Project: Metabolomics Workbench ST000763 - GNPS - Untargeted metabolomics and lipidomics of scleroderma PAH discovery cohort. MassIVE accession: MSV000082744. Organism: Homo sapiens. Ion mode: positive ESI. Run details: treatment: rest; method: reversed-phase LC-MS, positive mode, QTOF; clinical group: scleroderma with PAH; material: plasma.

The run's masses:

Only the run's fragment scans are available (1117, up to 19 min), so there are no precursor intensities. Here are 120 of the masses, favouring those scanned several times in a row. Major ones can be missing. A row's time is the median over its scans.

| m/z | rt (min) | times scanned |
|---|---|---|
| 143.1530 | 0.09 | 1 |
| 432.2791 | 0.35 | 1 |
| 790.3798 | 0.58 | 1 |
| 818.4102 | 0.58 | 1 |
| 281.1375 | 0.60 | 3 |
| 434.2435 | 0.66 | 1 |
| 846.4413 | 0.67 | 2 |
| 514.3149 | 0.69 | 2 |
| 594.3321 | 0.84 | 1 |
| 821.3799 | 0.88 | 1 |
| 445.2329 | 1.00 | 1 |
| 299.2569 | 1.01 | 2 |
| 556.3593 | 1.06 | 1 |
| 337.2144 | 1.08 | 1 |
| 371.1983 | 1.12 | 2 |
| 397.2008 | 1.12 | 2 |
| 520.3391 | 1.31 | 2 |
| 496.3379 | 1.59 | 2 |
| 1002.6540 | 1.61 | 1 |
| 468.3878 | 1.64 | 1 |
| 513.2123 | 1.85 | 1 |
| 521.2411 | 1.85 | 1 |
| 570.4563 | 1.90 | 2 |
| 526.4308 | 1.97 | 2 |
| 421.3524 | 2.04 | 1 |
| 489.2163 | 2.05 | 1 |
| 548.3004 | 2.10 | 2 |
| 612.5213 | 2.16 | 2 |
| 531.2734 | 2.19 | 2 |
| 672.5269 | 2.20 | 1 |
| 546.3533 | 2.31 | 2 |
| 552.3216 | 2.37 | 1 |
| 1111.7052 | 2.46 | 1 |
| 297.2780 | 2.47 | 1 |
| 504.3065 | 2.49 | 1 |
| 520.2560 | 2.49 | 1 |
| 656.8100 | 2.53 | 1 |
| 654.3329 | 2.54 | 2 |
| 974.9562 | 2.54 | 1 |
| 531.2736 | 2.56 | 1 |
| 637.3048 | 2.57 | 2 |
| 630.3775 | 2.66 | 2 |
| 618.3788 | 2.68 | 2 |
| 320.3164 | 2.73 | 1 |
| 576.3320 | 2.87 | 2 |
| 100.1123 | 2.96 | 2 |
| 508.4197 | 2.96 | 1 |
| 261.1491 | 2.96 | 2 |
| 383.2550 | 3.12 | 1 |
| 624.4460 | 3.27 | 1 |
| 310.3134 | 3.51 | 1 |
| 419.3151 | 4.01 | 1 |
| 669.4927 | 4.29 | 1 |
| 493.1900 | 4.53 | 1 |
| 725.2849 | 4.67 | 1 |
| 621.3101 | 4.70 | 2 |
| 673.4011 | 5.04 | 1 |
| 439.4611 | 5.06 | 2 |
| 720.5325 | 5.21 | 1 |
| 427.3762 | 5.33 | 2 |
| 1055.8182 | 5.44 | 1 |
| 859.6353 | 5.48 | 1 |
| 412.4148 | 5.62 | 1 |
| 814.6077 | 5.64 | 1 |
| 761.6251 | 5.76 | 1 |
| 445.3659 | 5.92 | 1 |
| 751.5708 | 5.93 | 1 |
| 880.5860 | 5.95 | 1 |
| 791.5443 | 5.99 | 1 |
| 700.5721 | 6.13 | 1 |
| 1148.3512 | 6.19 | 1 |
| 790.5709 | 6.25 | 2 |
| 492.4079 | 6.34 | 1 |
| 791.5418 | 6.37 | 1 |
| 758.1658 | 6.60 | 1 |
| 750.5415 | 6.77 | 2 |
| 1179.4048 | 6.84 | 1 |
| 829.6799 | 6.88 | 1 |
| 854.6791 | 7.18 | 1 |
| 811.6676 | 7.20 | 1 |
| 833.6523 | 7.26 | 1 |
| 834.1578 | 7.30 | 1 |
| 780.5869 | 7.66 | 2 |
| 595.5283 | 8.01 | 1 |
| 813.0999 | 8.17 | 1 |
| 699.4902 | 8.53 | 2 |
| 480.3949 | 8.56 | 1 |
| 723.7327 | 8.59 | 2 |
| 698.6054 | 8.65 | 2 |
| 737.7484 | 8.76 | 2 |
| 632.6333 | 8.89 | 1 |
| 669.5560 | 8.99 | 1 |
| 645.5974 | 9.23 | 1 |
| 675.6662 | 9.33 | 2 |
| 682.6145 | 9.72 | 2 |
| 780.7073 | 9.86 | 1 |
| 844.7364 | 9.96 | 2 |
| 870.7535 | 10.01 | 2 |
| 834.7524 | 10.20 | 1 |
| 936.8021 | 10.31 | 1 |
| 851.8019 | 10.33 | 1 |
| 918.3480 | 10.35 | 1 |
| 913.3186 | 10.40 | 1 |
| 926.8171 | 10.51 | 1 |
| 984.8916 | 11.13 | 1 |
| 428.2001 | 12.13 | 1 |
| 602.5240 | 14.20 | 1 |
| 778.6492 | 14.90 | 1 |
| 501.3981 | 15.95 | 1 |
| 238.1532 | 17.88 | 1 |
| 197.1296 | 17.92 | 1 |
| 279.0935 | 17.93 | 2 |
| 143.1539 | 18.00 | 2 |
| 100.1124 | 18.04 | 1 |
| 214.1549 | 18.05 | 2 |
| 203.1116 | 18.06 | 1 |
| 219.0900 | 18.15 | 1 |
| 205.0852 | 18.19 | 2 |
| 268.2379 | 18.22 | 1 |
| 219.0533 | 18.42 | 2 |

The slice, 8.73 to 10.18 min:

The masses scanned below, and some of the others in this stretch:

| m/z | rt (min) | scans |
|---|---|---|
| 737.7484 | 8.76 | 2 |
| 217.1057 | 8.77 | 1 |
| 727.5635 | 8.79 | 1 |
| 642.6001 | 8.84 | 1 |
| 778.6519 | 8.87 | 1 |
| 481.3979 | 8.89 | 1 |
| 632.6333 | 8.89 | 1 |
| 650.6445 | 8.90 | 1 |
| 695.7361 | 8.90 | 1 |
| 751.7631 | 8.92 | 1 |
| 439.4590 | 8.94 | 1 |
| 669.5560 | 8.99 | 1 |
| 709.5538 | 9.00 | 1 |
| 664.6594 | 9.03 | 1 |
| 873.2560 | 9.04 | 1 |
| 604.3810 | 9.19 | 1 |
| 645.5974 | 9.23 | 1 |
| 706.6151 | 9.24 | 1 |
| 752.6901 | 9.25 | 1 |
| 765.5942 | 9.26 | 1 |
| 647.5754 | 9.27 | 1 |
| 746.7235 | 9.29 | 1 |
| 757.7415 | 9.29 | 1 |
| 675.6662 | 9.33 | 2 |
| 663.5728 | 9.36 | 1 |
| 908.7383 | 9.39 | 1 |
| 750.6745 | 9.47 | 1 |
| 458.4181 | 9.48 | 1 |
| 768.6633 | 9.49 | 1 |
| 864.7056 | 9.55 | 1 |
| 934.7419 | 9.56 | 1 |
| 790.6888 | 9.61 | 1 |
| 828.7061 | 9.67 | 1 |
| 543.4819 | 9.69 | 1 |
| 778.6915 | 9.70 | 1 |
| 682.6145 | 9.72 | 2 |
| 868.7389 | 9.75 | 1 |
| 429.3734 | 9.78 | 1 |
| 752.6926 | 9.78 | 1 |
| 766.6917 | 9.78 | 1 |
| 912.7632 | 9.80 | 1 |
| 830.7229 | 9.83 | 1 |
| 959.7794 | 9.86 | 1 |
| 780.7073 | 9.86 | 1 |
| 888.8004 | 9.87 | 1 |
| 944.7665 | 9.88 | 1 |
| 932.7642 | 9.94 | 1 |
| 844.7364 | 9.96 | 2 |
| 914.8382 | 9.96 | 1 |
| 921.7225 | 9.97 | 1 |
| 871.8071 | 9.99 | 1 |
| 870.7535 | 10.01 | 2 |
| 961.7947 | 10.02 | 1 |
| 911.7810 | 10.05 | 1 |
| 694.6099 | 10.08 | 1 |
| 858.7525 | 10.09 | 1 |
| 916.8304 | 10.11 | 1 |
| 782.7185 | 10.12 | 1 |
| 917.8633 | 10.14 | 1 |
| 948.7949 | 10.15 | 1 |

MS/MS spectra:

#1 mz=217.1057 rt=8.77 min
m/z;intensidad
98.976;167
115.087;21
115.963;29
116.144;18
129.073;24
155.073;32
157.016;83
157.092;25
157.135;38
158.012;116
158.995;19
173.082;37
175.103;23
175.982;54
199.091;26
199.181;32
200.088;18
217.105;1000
Low-mass fragments fit 115.087 C5H11N2O+.

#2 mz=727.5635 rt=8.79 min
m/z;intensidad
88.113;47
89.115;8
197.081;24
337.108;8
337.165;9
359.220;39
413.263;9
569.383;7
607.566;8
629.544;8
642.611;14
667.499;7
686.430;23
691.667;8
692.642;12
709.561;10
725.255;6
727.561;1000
Best ion formula, uncertain: C47H76NaO4+. Another ion of the same compound would help confirm this.

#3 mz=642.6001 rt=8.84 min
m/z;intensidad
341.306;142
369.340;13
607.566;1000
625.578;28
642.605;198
Best ion formula, uncertain: C39H80NO5+.
Peaks: 341.306 C21H41O3+; 607.566 C39H75O4+ loss of H2O + NH3; 642.605 precursor

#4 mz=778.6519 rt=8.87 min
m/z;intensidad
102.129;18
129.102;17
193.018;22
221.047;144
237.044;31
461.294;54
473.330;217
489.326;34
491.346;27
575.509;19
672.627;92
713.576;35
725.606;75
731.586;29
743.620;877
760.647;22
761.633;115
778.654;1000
Precursor loses NH3 to 761.633, H2O + NH3 to 743.620.

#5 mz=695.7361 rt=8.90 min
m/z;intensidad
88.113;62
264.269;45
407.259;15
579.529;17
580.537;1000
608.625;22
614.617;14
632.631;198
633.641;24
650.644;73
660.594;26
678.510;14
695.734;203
Likely inorganic or metal-containing ion.

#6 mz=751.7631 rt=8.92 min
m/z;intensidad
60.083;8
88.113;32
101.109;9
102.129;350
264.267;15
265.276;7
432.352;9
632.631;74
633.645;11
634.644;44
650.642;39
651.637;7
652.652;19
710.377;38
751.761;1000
Low-mass fragments fit 102.129 C6H16N+, 88.113 C5H14N+. Candidate ion formulas, none certain: C48H99N2O3+, score 0.16.

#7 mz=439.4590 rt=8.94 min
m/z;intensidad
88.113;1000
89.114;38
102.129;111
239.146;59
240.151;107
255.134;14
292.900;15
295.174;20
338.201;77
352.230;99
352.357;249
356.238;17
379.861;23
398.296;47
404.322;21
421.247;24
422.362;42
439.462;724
Best ion formula, uncertain: C28H59N2O+. This scan alone may not settle the call.
Peaks: 88.113 C5H14N+; 102.129 C6H16N+; 352.357 C23H46NO+ loss of C5H13N; 439.462 precursor

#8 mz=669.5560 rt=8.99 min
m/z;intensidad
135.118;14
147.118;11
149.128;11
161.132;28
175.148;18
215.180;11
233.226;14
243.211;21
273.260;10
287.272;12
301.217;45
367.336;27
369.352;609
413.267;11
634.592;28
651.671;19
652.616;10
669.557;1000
Tentatively CC(C=CC1=C(C)CCCC1(C)C)=CC=CC(C)=CC(=O)OC1CCC2(C)C(=CCC3C2CCC2(C)C(C(C)CCCC(C)C)CCC32)C1 or a related isomer (C47H72O2, [M+H]+).
Peaks: 161.132 C12H17+; 301.217 C20H29O2+; 367.336 C27H43+; 369.352 C27H45+; 669.557 precursor
Candidates for C47H72O2 [M+H]+, with the chance of each: CC(C=CC1=C(C)CCCC1(C)C)=CC=CC(C)=CC(=O)OC1CCC2(C)C(=CCC3C2CCC2(C)C(C(C)CCCC(C)C)CCC32)C1 (26%); CC(C=CC1=C(C)CCCC1(C)C)=CC=CC(C)=CC(=O)OC1CCC2(C)C(=CCC3C4CC(C(C)CCCC(C)C)CC4(C)CCC32)C1 (11%); something else (63%)

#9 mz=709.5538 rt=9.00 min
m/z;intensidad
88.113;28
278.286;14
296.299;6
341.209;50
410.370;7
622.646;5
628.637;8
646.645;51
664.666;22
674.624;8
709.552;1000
Composition C47H74NaO3+; not identified further. Another ion of the same compound would help confirm this.

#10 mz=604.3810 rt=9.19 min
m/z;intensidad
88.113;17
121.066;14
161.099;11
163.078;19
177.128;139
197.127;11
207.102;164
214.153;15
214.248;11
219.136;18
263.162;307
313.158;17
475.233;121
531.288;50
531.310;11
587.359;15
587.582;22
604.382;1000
Composition C34H54NO8+; not identified further.
Peaks: 121.066 C8H9O+; 177.128 C12H17O+; 207.102 C12H15O3+; 313.158 C23H21O+; 475.233 C26H35O8+ loss of C8H19N; 587.359 C34H51O8+ loss of NH3; 604.382 precursor

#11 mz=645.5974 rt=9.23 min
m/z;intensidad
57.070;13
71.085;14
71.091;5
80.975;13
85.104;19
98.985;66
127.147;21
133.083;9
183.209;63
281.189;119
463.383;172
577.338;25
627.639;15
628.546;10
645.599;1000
Best ion formula, uncertain: C39H82O4P+. This scan alone may not settle the call.

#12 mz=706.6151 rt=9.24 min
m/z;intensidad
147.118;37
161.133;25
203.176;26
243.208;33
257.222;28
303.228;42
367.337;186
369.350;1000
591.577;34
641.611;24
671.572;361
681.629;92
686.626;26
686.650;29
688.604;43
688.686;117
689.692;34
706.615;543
Likely the lipid CE 20:4;O (C47H76O3, [M+NH4]+). This scan alone may not settle the call.
Peaks: 367.337 C27H43+; 369.350 C27H45+; 688.604 C47H78NO2+ loss of H2O; 706.615 precursor

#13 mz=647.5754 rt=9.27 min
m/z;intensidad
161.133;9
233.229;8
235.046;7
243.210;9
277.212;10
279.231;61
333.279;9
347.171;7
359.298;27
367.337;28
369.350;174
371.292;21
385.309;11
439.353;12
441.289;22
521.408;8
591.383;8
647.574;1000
A weak lead: CE 18:3, C45H74O2, [M+H]+.
Peaks: 161.133 C12H17+; 233.229 C17H29+; 243.210 C18H27+; 279.231 C18H31O2+; 333.279 C22H37O2+; 367.337 C27H43+; 369.350 C27H45+; 371.292 C25H39O2+; 385.309 C26H41O2+; 647.574 precursor

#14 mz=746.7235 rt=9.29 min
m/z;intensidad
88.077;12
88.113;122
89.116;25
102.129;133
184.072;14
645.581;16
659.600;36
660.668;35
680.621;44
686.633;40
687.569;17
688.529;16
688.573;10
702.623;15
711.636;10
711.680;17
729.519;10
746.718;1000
Low-mass fragments fit 102.129 C6H16N+, 88.113 C5H14N+.

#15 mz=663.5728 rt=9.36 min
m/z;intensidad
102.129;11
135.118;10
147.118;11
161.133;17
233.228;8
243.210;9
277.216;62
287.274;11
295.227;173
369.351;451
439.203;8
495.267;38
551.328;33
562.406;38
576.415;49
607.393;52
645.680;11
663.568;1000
C45H75O3+; most likely C45H74O3 as [M+H]+. No structure assigned.
Peaks: 277.216 C18H29O2+; 295.227 C18H31O3+; 369.351 C27H45+; 663.568 precursor
Candidates for C45H74O3 [M+H]+, with the chance of each: CCCCCc1oc(CCCCCCC(=O)OC2CCC3(C)C(=CCC4C3CCC3(C)C(C(C)CCCC(C)C)CCC43)C2)c(C)c1C (14%); something else (86%)

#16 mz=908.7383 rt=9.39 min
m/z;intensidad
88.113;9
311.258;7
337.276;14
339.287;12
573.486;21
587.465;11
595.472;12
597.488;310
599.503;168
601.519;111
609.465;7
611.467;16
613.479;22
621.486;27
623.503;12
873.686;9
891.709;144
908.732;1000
C57H98NO7+; most likely C57H94O7 as [M+NH4]+. No structure assigned. Class: Glycerolipids.
Peaks: 573.486 C37H65O4+; 597.488 C39H65O4+; 599.503 C39H67O4+; 601.519 C39H69O4+; 611.467 C39H63O5+; 613.479 C39H65O5+; 621.486 C41H65O4+; 891.709 C57H95O7+ loss of NH3; 908.732 precursor

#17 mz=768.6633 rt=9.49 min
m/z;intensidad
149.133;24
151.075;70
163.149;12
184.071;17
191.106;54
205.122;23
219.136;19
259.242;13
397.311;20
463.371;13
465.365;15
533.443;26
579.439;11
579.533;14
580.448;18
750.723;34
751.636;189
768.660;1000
C53H86NO2+; most likely C53H82O2 as [M+NH4]+. No structure assigned. Class: Prenol lipids.
Peaks: 149.133 C11H17+; 151.075 C9H11O2+; 163.149 C12H19+; 191.106 C12H15O2+; 205.122 C13H17O2+; 259.242 C19H31+; 397.311 C27H41O2+; 751.636 C53H83O2+ loss of NH3; 768.660 precursor

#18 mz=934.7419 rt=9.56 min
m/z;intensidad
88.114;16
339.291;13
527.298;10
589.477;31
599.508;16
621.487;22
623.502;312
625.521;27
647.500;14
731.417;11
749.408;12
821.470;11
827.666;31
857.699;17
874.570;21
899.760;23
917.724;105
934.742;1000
Best ion formula, uncertain: C59H100NO7+.
Peaks: 339.291 C21H39O3+; 621.487 C41H65O4+; 623.502 C41H67O4+; 625.521 C41H69O4+; 647.500 C43H67O4+; 857.699 C57H93O5+ loss of C2H7NO2; 917.724 C59H97O7+ loss of NH3; 934.742 precursor

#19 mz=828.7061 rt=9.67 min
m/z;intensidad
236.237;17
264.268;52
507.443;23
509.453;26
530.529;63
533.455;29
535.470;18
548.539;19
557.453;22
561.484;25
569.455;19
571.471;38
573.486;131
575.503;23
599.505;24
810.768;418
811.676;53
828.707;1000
Best ion formula, uncertain: C52H94NO6+.

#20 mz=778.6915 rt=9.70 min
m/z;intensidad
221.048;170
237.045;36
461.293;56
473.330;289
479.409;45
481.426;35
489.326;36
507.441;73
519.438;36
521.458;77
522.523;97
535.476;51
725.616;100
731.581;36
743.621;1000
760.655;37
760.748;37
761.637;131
Best ion formula, uncertain: C48H92NO6+. This scan alone may not settle the call.

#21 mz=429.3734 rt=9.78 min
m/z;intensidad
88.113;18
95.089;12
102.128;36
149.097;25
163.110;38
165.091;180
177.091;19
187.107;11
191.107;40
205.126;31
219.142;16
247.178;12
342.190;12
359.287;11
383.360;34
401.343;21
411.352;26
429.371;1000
Best ion formula, uncertain: C29H49O2+.
Peaks: 149.097 C10H13O+; 165.091 C10H13O2+; 177.091 C11H13O2+; 191.107 C12H15O2+; 401.343 C27H45O2+ loss of C2H4; 429.371 precursor

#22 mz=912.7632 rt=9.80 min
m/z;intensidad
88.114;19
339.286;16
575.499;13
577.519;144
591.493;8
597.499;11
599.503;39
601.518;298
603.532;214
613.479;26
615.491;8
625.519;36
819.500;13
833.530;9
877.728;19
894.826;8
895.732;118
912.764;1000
Best ion formula, uncertain: C57H102NO7+.
Peaks: 577.519 C37H69O4+; 599.503 C39H67O4+; 601.518 C39H69O4+; 603.532 C39H71O4+; 613.479 C39H65O5+; 625.519 C41H69O4+; 877.728 C57H97O6+ loss of H2O + NH3; 912.764 precursor

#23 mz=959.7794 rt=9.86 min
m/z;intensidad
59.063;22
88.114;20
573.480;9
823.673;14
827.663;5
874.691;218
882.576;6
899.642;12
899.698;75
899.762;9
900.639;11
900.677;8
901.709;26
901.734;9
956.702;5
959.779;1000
Best ion formula, uncertain: C61H103N2O6+. Another ion of the same compound would help confirm this.
Peaks: 874.691 C56H92NO6+ loss of C5H11N; 899.762 C59H99N2O4+ loss of C2H4O2; 901.709 C57H93N2O6+ loss of C4H10; 959.779 precursor

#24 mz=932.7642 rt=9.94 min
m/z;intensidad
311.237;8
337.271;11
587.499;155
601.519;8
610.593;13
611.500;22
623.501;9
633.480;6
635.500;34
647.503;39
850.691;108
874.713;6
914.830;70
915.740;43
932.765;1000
Composition C60H102NO6+; not identified further.
Peaks: 311.237 C22H31O+; 601.519 C39H69O4+; 610.593 C42H76NO+; 611.500 C40H67O4+; 623.501 C41H67O4+; 635.500 C42H67O4+; 647.503 C43H67O4+; 850.691 C54H92NO6+ loss of C6H10; 915.740 C60H99O6+ loss of NH3; 932.765 precursor

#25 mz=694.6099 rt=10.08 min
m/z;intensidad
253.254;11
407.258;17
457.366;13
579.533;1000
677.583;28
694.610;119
Candidate ion formulas, none certain: C41H80N3O5+, score 0.20.

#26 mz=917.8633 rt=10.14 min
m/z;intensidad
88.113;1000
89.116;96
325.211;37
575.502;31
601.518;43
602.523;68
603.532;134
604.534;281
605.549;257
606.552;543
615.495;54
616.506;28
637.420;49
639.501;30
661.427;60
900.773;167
Best ion formula, uncertain: C59H114NO5+. What was isolated is the M+1 isotope of that ion.

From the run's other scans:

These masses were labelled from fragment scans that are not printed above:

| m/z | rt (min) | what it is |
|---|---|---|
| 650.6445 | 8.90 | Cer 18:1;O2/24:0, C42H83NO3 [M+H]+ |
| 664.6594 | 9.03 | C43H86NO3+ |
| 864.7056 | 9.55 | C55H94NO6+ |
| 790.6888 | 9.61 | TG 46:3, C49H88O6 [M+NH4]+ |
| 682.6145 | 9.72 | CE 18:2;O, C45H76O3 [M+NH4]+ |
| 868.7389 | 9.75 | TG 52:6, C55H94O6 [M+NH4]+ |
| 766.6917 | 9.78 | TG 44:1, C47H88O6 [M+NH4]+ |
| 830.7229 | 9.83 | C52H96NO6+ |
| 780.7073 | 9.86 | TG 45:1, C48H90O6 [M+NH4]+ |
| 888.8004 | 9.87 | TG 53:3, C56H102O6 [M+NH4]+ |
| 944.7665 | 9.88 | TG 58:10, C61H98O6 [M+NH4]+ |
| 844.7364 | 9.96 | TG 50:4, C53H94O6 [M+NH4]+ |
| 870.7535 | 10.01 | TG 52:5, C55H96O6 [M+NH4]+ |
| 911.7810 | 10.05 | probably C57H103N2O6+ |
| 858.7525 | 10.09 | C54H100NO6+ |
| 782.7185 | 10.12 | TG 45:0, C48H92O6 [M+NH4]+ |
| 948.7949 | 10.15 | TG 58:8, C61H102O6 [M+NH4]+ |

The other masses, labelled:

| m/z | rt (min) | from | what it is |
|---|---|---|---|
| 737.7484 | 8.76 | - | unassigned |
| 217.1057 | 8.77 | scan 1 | unassigned |
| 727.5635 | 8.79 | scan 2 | tentatively C47H76NaO4+ |
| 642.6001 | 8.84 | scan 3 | tentatively C39H80NO5+ |
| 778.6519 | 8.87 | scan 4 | unassigned |
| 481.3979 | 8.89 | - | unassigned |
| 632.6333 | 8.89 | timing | probably [M+H-H2O]+ of the molecule that gives 650.6445 (Cer 18:1;O2/24:0) |
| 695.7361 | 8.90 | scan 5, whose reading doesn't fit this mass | unassigned |
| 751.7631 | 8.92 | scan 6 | unassigned |
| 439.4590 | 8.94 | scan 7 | tentatively C28H59N2O+ |
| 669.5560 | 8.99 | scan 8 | tentatively CC(C=CC1=C(C)CCCC1(C)C)=CC=CC(C)=CC(=O)OC1CCC2(C)C(=CCC3C2CCC2(C)C(C(C)CCCC(C)C)CCC32)C1 or an isomer, C47H72O2 [M+H]+ |
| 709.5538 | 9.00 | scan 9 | probably C47H74NaO3+ |
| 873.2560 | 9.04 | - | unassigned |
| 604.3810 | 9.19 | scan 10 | C34H54NO8+ |
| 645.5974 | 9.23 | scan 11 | tentatively C39H82O4P+ |
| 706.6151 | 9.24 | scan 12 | likely CE 20:4;O, C47H76O3 [M+NH4]+ |
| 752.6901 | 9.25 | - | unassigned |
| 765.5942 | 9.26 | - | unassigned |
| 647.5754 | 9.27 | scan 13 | tentatively CE 18:3, C45H74O2 [M+H]+ |
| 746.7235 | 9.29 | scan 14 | unassigned |
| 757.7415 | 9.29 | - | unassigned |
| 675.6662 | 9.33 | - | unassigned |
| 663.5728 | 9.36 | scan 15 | probably C45H74O3 [M+H]+ |
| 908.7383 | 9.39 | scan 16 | probably C57H94O7 [M+NH4]+ |
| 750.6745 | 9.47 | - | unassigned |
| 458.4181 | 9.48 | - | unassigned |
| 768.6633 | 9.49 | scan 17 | probably C53H82O2 [M+NH4]+ |
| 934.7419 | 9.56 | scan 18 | tentatively C59H100NO7+ |
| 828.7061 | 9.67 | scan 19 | tentatively C52H94NO6+ |
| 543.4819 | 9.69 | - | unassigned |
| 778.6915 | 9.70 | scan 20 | tentatively C48H92NO6+ |
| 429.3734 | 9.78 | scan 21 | tentatively C29H49O2+ |
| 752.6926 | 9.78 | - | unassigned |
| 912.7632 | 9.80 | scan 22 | tentatively C57H102NO7+ |
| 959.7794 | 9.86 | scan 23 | tentatively C61H103N2O6+ |
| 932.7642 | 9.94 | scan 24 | C60H102NO6+ |
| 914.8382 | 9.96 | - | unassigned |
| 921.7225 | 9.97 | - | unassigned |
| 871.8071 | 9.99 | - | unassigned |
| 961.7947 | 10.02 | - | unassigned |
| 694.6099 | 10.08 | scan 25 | unassigned |
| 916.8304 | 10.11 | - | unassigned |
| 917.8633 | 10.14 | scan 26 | perhaps an isotope peak of C59H114NO5+ |

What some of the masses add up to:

- At 8.90 min, 2 masses probably come from one molecule, Cer 18:1;O2/24:0 (C42H83NO3): 650.6445 [M+H]+ and 632.6333 [M+H-H2O]+.